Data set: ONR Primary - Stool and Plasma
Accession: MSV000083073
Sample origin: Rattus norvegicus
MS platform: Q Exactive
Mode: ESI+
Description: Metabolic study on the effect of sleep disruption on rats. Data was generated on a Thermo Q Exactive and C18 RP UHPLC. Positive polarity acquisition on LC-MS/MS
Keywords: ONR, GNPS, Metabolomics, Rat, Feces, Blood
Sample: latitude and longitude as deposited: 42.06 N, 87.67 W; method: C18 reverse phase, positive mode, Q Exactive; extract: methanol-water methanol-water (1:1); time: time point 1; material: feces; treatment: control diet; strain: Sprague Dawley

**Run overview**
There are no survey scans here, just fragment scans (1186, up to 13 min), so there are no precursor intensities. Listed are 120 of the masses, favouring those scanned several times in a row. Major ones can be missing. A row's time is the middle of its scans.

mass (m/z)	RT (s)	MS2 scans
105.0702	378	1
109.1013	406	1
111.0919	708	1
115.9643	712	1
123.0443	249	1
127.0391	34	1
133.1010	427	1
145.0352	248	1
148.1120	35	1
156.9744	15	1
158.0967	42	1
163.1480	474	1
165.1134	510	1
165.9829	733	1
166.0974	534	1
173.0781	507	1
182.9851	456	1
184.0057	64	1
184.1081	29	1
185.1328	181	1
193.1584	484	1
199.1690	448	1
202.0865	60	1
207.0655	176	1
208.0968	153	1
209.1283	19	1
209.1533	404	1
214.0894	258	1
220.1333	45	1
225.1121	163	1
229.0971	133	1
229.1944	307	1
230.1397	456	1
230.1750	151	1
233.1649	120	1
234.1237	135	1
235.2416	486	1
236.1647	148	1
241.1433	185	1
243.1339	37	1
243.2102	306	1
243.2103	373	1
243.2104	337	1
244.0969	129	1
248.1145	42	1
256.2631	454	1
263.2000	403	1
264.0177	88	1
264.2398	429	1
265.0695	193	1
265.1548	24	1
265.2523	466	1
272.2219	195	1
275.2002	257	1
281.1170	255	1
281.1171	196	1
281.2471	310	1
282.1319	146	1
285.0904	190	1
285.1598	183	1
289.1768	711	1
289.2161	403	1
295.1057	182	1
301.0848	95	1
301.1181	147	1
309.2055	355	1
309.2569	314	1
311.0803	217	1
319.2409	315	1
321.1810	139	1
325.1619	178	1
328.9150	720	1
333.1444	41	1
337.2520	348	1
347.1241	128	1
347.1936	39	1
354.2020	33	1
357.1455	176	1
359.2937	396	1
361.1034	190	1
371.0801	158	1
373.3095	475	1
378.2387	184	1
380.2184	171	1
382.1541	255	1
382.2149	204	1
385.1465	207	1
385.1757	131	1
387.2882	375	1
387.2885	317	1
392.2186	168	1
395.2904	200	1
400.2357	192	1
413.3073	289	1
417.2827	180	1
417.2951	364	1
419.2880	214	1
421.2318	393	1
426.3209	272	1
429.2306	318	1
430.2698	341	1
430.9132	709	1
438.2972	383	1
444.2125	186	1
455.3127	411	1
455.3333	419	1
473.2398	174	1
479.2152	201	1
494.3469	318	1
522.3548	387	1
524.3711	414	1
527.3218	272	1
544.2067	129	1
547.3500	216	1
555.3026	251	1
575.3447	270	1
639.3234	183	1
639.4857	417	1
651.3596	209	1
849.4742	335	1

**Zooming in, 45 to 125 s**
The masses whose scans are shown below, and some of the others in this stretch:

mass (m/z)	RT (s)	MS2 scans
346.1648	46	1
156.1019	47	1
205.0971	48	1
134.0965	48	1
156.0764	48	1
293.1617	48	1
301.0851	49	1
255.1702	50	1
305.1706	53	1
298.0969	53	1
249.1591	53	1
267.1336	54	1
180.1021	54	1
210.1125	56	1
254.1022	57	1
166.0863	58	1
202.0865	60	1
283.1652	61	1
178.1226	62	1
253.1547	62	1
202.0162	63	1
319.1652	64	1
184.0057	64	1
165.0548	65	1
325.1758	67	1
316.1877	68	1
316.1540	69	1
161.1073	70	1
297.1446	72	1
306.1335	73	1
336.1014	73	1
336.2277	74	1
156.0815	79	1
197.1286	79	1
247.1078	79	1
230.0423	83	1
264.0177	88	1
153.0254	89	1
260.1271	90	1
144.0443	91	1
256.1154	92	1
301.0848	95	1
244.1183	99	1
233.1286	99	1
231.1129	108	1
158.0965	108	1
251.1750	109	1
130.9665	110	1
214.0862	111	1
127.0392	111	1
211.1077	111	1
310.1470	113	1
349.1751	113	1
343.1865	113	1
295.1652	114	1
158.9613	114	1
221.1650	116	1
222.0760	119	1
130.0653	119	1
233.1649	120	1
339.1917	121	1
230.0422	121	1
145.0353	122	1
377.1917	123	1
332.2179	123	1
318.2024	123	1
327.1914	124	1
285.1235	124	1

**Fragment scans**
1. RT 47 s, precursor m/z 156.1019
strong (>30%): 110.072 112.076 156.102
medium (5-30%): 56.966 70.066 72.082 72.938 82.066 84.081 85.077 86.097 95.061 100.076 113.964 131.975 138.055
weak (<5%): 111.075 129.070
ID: Assigned product ions: 112.076 C6H10NO+, 84.081 C5H10N+. Best ion formula, uncertain: C8H14NO2+.

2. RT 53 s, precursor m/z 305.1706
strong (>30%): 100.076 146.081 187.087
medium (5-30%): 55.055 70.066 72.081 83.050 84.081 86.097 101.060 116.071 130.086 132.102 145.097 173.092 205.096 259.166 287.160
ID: Assigned product ions: 146.081 C6H12NO3+, 100.076 C5H10NO+. C13H25N2O6+; most likely C13H24N2O6 as [M+H]+. No structure assigned. Class: Carboxylic acids and derivatives.
Ranked candidates for C13H24N2O6 [M+H]+:
CCC(C)C(NC(=O)C(NC(C)C(=O)O)C(C)O)C(=O)O (in silico) (5%)
CCC(C)C(NC(=O)C(C)NC(C(=O)O)C(C)O)C(=O)O (in silico) (5%)
other (90%)

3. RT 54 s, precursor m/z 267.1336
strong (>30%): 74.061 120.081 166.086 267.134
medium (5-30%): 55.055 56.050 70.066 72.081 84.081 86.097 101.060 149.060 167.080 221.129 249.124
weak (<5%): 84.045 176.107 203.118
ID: C13H18N2O4, [M+H]+: H-Thr-Phe-OH or an isomer (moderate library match). CC(O)C(N)C(=O)NC(Cc1ccccc1)C(=O)O

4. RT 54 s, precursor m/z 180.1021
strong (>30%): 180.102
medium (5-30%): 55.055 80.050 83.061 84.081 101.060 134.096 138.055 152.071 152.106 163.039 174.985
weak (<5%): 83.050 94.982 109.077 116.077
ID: Fragments: 134.096 C9H12N+, 101.060 C5H9O2+, 84.081 C5H10N+, 80.050 C5H6N+. The ion is C10H14NO2+.
Ranked candidates for C10H14NO2 [M]+:
carboxybutylpyridinium, O=C(O)CCCC[n+]1ccccc1 (50%)
other (50%)

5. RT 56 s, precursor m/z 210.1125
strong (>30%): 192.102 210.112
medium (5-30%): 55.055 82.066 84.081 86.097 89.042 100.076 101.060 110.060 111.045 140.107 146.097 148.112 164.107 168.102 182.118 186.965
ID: Peaks explained: 192.102 C11H14NO2+, 182.118 C10H16NO2+, 164.107 C10H14NO+, 140.107 C8H14NO+, 100.076 C5H10NO+, 84.081 C5H10N+. The ion is C11H16NO3+.

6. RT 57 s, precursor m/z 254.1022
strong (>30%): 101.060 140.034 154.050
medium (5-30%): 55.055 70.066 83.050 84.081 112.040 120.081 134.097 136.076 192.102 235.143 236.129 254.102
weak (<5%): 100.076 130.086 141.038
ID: Assigned product ions: 154.050 C7H8NO3+, 140.034 C6H6NO3+, 101.060 C5H9O2+. The ion is C12H16NO5+.

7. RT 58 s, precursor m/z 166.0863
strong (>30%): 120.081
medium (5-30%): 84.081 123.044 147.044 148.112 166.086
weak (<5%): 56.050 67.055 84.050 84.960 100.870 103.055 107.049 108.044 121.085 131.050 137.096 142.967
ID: Assigned product ions: 120.081 C8H10N+, 84.081 C5H10N+. C9H12NO2+; most likely C9H11NO2 as [M+H]+. No structure assigned.

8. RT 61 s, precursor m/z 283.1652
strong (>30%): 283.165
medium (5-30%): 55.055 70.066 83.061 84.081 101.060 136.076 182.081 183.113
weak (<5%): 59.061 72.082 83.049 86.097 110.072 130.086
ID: The ion is C14H23N2O4+. Another ion of the same compound would help confirm this.

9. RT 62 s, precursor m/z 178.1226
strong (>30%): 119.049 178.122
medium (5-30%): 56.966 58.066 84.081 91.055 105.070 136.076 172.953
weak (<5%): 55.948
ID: Fragments: 136.076 C8H10NO+, 119.049 C8H7O+, 105.070 C8H9+, 91.055 C7H7+, 84.081 C5H10N+, 58.066 C3H8N+. C11H16NO+; most likely C11H15NO as [M+H]+. No structure assigned.

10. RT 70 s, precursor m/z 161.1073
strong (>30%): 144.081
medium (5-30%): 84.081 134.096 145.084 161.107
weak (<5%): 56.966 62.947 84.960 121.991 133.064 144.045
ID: Precursor loses NH3 to 144.081, HCN to 134.096. Fragments: 144.081 C10H10N+, 134.096 C9H12N+, 84.081 C5H10N+. [M+H]+ of C10H12N2; best candidate, uncertain: Tryptamine, NCCc1c[nH]c2ccccc12.
Ranked candidates for C10H12N2 [M+H]+:
Tryptamine, NCCc1c[nH]c2ccccc12 (67%)
other (33%)

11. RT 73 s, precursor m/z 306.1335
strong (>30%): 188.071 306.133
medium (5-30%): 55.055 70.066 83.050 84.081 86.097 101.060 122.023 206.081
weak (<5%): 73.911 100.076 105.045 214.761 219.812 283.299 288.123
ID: Assigned product ions: 206.081 C11H12NO3+, 188.071 C11H10NO2+, 101.060 C5H9O2+, 84.081 C5H10N+, 70.066 C4H8N+, 55.055 C4H7+. Best ion formula, uncertain: C16H20NO5+.

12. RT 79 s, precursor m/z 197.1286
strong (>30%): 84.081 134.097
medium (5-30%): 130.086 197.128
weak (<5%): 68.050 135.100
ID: The ion is C10H17N2O2+. Class: Carboxylic acids and derivatives.

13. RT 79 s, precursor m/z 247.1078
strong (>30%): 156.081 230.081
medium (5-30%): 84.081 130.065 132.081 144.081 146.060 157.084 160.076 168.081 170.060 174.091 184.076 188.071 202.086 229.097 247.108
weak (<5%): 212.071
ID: Fragments: 230.081 C13H12NO3+, 156.081 C11H10N+. C13H15N2O3+; most likely C13H14N2O3 as [M+H]+. No structure assigned.
Ranked candidates for C13H14N2O3 [M+H]+:
O=C(O)C1Cc2c([nH]c3ccccc23)C(CO)N1 (43%)
2-amino-5-(1H-indol-3-yl)-4-oxopentanoic acid, NC(CC(=O)Cc1c[nH]c2ccccc12)C(=O)O (4%)
other (53%)

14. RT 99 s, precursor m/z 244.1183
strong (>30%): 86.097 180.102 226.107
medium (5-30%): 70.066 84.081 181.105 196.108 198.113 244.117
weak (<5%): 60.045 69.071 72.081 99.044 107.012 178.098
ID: Fragment formulas: 226.107 C11H16NO4+, 198.113 C10H16NO3+, 180.102 C10H14NO2+, 86.097 C5H12N+, 84.081 C5H10N+, 70.066 C4H8N+. C11H18NO5+; most likely C11H17NO5 as [M+H]+. No structure assigned.

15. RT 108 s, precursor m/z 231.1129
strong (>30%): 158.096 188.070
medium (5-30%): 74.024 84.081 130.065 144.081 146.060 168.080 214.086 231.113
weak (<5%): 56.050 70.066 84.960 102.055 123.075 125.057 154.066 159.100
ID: Fragment formulas: 188.070 C11H10NO2+, 158.096 C11H12N+. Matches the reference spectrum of Tetrahydroharman-3-carboxylic acid. Formula C13H14N2O2, ion [M+H]+, structure CC1NC(C(=O)O)Cc2c1[nH]c1ccccc21.

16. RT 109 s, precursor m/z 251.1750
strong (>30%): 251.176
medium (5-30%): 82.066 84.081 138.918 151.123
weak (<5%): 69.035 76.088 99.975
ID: Fragments: 151.123 C9H15N2+, 84.081 C5H10N+, 82.066 C5H8N+. The ion is C14H23N2O2+.

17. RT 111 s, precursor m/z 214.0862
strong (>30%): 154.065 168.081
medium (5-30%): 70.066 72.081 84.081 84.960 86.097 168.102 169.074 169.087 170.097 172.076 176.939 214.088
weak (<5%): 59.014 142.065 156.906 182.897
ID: Appears at about the same time as scan 15, and together they fit one molecule, C13H14N2O2, as [M+H]+ there and [M+H-NH3]+ here. So this ion is probably C13H12NO2+.

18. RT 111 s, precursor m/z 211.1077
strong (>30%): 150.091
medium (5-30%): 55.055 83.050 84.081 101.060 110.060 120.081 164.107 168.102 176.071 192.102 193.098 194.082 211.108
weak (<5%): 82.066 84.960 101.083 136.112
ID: Assigned ions: 176.071 C10H10NO2+, 168.102 C9H14NO2+, 150.091 C9H12NO+. The ion is C10H15N2O3+.

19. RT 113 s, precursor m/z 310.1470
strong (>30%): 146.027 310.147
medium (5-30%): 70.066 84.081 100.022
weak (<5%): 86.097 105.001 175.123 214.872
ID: Assigned product ions: 146.027 C5H8NO2S+, 84.081 C5H10N+. Ion C16H24NO3S+; neutral C16H23NO3S, RDBE 6; structure open.

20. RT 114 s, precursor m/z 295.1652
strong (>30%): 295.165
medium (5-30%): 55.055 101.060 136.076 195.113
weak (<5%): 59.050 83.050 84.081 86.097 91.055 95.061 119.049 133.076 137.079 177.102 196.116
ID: Assigned product ions: 195.113 C10H15N2O2+, 136.076 C8H10NO+, 133.076 C8H9N2+, 101.060 C5H9O2+, 83.050 C5H7O+, 55.055 C4H7+. The ion is C15H23N2O4+.

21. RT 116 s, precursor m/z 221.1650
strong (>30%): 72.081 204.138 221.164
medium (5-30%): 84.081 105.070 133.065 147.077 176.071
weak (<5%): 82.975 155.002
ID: Assigned ions: 204.138 C13H18NO+, 133.065 C9H9O+, 105.070 C8H9+, 72.081 C4H10N+. C13H21N2O+; most likely C13H20N2O as [M+H]+. No structure assigned.

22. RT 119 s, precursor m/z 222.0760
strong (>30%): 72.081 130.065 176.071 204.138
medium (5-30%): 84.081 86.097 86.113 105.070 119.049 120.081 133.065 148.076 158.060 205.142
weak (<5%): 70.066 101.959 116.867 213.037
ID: Fragments: 176.071 C10H10NO2+, 158.060 C10H8NO+, 148.076 C9H10NO+, 133.065 C9H9O+, 130.065 C9H8N+, 105.070 C8H9+. C11H12NO4+; most likely C11H11NO4 as [M+H]+. No structure assigned.
Ranked candidates for C11H11NO4 [M+H]+:
2-(oxaldehydoylamino)-3-phenylpropanoic acid, O=CC(=O)NC(Cc1ccccc1)C(=O)O (26%)
2-[(2-oxo-3-phenylpropanoyl)amino]acetic acid, O=C(O)CNC(=O)C(=O)Cc1ccccc1 (in silico) (3%)
other (71%)

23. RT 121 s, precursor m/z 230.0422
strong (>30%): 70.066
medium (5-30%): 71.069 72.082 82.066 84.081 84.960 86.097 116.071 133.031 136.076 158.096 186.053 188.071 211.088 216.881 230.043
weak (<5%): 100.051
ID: Best ion formula, uncertain: C10H9NNaO4+. Another ion of the same compound would help confirm this.

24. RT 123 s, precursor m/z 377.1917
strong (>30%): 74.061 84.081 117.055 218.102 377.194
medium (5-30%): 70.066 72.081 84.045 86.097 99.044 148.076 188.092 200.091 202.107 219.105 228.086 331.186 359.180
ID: Fragments: 218.102 C9H16NO5+, 74.061 C3H8NO+. C16H29N2O8+; most likely C16H28N2O8 as [M+H]+. No structure assigned.

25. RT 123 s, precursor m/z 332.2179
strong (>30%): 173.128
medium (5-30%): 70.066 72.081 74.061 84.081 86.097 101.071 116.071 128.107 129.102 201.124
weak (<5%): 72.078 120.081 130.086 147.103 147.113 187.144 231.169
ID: Fragments: 201.124 C9H17N2O3+, 173.128 C8H17N2O2+, 84.081 C5H10N+, 72.081 C4H10N+. C15H30N3O5+; most likely C15H29N3O5 as [M+H]+. No structure assigned.
Ranked candidates for C15H29N3O5 [M+H]+:
Thr-Val-Leu, CC(C)CC(NC(=O)C(NC(=O)C(N)C(C)O)C(C)C)C(=O)O (20%)
Thr-Val-Ile, CCC(C)C(NC(=O)C(NC(=O)C(N)C(C)O)C(C)C)C(=O)O (14%)
other (66%)

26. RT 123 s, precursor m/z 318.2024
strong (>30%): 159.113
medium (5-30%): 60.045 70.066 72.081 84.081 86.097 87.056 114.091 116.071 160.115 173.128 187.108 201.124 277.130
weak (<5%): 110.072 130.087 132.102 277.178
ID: Peaks explained: 187.108 C8H15N2O3+, 159.113 C7H15N2O2+, 86.097 C5H12N+, 84.081 C5H10N+, 72.081 C4H10N+, 70.066 C4H8N+. C14H28N3O5+; most likely C14H27N3O5 as [M+H]+. No structure assigned. Class: Carboxylic acids and derivatives.
Ranked candidates for C14H27N3O5 [M+H]+:
Ser-Val-Ile, CCC(C)C(NC(=O)C(NC(=O)C(N)CO)C(C)C)C(=O)O (20%)
Ser-Val-Leu, CC(C)CC(NC(=O)C(NC(=O)C(N)CO)C(C)C)C(=O)O (15%)
Ser-Leu-Val, CC(C)CC(NC(=O)C(N)CO)C(=O)NC(C(=O)O)C(C)C (7%)
other (58%)

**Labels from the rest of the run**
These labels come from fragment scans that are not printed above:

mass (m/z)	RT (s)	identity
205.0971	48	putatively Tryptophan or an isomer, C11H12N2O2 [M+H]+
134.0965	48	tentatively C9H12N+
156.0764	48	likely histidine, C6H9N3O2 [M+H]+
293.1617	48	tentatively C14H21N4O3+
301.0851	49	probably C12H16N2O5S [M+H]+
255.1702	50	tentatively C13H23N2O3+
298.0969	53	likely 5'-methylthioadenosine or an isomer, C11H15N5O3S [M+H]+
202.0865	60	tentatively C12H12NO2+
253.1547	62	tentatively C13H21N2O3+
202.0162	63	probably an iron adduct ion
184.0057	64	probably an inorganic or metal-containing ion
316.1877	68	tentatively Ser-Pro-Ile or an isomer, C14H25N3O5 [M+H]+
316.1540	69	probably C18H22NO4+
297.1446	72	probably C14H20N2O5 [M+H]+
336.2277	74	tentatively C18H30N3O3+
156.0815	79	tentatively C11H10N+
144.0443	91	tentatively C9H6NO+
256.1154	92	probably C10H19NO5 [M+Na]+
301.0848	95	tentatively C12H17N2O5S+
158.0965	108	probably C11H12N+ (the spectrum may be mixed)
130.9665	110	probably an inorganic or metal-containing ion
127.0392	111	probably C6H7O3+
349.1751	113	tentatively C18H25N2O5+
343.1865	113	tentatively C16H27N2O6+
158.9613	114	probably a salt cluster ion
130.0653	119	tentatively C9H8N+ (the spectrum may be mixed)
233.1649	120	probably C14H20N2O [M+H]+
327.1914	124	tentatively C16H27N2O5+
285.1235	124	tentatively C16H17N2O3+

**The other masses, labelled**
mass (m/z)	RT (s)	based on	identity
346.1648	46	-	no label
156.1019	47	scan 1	tentatively C8H14NO2+
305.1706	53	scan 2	probably C13H24N2O6 [M+H]+
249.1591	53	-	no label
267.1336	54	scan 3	tentatively H-Thr-Phe-OH or an isomer, C13H18N2O4 [M+H]+
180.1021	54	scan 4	C10H14NO2+
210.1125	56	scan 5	C11H16NO3+
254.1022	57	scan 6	C12H16NO5+
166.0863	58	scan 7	probably C9H11NO2 [M+H]+
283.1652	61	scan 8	probably C14H23N2O4+
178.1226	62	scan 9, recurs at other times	probably C11H15NO [M+H]+ (perhaps background, or a peak's tail)
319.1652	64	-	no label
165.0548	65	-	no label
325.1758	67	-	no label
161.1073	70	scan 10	tentatively Tryptamine, C10H12N2 [M+H]+
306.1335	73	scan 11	tentatively C16H20NO5+
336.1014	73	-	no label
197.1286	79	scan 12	C10H17N2O2+
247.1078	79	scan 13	probably C13H14N2O3 [M+H]+
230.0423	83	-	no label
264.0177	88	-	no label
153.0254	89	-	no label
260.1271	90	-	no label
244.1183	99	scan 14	probably C11H17NO5 [M+H]+
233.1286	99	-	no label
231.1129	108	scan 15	putatively Tetrahydroharman-3-carboxylic acid, C13H14N2O2 [M+H]+
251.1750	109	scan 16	C14H23N2O2+
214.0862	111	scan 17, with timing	probably [M+H-NH3]+ of the molecule that gives 231.1129 (putatively Tetrahydroharman-3-carboxylic acid)
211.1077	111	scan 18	C10H15N2O3+
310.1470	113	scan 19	C16H24NO3S+
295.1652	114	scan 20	C15H23N2O4+
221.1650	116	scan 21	probably C13H20N2O [M+H]+
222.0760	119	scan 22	probably C11H11NO4 [M+H]+
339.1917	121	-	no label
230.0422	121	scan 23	tentatively C10H9NNaO4+
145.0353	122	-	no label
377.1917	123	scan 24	probably C16H28N2O8 [M+H]+
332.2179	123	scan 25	probably C15H29N3O5 [M+H]+
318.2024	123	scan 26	probably C14H27N3O5 [M+H]+

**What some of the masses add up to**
- At 108 s, 2 masses probably come from one molecule, putatively Tetrahydroharman-3-carboxylic acid (C13H14N2O2): 231.1129 [M+H]+ and 214.0862 [M+H-NH3]+.